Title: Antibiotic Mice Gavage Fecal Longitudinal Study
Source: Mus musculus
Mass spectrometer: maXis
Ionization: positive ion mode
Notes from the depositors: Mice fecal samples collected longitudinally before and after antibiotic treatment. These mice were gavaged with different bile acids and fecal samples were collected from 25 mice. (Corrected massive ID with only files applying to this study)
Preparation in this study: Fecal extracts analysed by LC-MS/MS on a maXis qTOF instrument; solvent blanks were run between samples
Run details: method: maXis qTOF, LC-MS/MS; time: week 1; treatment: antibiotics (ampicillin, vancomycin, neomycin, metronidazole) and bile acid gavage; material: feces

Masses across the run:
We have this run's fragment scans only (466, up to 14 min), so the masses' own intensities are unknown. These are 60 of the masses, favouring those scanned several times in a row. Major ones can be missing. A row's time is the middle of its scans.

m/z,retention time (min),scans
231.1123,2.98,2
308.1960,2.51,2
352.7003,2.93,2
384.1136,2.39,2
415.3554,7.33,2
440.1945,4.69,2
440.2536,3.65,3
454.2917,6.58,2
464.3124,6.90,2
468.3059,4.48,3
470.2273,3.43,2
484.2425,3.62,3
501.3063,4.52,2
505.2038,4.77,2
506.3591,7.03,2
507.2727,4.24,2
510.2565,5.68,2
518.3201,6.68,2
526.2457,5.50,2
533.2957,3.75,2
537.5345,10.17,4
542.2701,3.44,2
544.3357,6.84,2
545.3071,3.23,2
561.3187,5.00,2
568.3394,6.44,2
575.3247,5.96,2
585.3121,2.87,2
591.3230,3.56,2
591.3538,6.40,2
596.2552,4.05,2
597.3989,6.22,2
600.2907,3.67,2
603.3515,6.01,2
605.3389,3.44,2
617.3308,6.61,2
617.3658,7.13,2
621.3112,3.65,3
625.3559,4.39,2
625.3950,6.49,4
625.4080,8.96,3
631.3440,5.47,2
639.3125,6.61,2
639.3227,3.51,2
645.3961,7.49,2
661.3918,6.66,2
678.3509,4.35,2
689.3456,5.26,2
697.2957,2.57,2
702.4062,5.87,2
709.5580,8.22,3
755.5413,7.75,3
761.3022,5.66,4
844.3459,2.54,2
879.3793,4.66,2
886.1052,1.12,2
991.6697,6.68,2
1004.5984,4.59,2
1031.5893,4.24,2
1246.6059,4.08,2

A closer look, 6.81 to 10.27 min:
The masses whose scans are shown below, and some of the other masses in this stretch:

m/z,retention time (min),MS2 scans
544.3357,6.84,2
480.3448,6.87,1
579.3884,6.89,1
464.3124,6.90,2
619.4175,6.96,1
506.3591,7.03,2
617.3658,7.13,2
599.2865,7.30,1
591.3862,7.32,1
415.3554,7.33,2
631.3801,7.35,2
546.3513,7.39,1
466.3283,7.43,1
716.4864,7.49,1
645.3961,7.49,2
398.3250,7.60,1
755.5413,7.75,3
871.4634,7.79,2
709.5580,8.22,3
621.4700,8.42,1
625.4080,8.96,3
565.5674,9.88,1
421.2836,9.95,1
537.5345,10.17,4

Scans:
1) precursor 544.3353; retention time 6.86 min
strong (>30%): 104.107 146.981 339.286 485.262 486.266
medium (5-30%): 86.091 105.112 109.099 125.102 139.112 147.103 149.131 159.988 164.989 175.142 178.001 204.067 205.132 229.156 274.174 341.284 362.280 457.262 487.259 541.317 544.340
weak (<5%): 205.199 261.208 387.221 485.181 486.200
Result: Likely formula C26H52NO7P ([M+Na]+, ion C26H52NNaO7P+). Confidence 0.92. Likely class: Glycerophospholipids.
Assigned peaks: 544.340 = precursor; 485.262 = C23H43NaO7P+ (C3H9N lost); 341.284 = C24H37O+; 339.286 = C19H40NaO3+; 149.131 = C11H17+; 146.981 = C2H5NaO4P+; 139.112 = C9H15O+; 104.107 = C5H14NO+

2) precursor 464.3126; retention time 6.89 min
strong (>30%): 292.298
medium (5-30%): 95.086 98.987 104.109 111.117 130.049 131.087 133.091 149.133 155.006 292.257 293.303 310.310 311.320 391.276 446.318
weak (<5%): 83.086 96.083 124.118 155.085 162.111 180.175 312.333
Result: Likely formula C23H46NO6P ([M+H]+, ion C23H47NO6P+). Confidence 0.94. Likely class: Glycerophospholipids.
Ranked candidates for C23H46NO6P [M+H]+: CCCCCC=CCC=CCCCCCCCCNCCOP(=O)(O)OCC(O)CO (in silico), p=0.14; not listed, p=0.86
Assigned peaks: 310.310 = C20H40NO+; 292.298 = C20H38N+; 180.175 = C12H22N+; 162.111 = C7H16NO3+; 155.085 = C12H11+; 149.133 = C11H17+; 130.049 = C5H8NO3+; 111.117 = C8H15+; 95.086 = C7H11+; 83.086 = C6H11+

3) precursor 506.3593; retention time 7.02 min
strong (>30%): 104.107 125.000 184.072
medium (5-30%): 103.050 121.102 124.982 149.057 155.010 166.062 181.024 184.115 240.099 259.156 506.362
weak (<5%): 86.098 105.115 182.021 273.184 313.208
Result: Ion formula C26H53NO6P+; adduct and structure open.

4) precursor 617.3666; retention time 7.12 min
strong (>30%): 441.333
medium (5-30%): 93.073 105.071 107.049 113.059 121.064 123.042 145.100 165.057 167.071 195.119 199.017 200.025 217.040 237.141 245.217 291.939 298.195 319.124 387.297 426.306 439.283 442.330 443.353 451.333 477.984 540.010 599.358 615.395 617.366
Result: Tentative composition C33H54NaO9+. This scan alone may not settle the call. Confidence 0.85.
Assigned peaks: 617.366 = precursor; 599.358 = C33H52NaO8+ (H2O lost); 443.353 = C29H47O3+; 441.333 = C27H46NaO3+; 439.283 = C26H40NaO4+; 167.071 = C9H11O3+; 123.042 = C5H8NaO2+; 121.064 = C8H9O+; 113.059 = C6H9O2+; 107.049 = C7H7O+; 105.071 = C8H9+

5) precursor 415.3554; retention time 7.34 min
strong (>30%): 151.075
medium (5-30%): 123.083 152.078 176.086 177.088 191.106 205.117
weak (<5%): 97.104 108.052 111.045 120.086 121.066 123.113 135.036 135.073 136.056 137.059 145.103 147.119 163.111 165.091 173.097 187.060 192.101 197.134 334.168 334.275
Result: Ranked ion formulas (unconfirmed): C28H47O2+, score 0.65. Assuming C28H47O2+: assigned ions: 191.106 C12H15O2+, 151.075 C9H11O2+.

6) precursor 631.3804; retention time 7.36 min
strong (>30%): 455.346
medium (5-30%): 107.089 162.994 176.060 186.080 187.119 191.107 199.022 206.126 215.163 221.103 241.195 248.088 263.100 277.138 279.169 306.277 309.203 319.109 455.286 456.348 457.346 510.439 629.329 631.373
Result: Tentative composition C34H56NaO9+. This scan alone may not settle the call.

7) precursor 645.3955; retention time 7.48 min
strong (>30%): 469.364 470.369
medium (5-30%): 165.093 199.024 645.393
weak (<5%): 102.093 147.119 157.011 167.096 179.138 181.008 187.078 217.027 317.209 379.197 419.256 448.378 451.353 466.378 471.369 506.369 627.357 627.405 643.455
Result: Likely formula C35H58O9 ([M+Na]+, ion C35H58NaO9+). Confidence 0.95.
Assigned peaks: 645.393 = precursor; 469.364 = C29H50NaO3+; 199.024 = C8H7O6+

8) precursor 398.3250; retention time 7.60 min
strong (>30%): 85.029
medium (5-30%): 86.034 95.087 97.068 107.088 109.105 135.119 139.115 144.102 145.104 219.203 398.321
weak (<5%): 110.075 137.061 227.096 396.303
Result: Ion formula C23H44NO4+; adduct and structure open. This scan alone may not settle the call. Confidence 0.93.
Assigned peaks: 398.321 = precursor; 144.102 = C7H14NO2+; 85.029 = C4H5O2+

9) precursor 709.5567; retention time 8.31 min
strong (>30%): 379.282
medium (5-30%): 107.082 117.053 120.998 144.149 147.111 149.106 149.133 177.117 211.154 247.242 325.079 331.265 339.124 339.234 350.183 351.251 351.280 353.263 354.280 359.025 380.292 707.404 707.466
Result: By mass alone: 149.133 C11H17+, 144.149 C7H18N3+, 117.053 C5H9O3+.

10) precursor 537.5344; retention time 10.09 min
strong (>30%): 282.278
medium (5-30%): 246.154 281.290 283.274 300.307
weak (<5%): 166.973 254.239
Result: Likely formula C34H68N2O2 ([M+H]+, ion C34H69N2O2+). Confidence 0.94.
Ranked candidates for C34H68N2O2 [M+H]+: N-[2-(hexadecanoylamino)ethyl]hexadecanamide, CCCCCCCCCCCCCCCC(=O)NCCNC(=O)CCCCCCCCCCCCCCC, p=0.50; not listed, p=0.50
Assigned peaks: 283.274 = C17H35N2O+; 282.278 = C18H36NO+

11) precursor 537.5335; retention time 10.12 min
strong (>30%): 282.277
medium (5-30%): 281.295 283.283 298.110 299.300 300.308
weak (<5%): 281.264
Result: Ion formula C34H69N2O2+; adduct and structure open. This scan alone may not settle the call.

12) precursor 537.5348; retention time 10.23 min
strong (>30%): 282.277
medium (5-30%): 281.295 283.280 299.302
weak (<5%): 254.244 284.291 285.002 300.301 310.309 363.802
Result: Ion formula C34H69N2O2+; adduct and structure open. This scan alone may not settle the call.

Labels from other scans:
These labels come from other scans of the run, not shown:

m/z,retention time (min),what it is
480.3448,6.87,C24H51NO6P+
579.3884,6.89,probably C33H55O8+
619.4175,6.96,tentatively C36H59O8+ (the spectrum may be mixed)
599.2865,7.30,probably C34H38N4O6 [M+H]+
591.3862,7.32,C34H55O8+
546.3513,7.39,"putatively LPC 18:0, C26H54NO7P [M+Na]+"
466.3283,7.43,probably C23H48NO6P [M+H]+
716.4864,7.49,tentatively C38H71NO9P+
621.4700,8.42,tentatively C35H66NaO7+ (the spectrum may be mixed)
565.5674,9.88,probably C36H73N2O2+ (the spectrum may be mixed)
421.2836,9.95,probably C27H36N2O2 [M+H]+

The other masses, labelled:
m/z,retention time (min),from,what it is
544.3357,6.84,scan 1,probably C26H52NO7P [M+Na]+
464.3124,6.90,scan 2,probably C23H46NO6P [M+H]+
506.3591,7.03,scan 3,probably C26H53NO6P+
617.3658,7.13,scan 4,tentatively C33H54NaO9+
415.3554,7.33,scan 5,not assigned
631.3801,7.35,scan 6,tentatively C34H56NaO9+
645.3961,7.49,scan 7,probably C35H58O9 [M+Na]+
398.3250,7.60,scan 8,probably C23H44NO4+
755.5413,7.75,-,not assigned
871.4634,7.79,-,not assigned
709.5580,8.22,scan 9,not assigned
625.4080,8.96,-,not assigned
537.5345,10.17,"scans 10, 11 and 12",probably C34H68N2O2 [M+H]+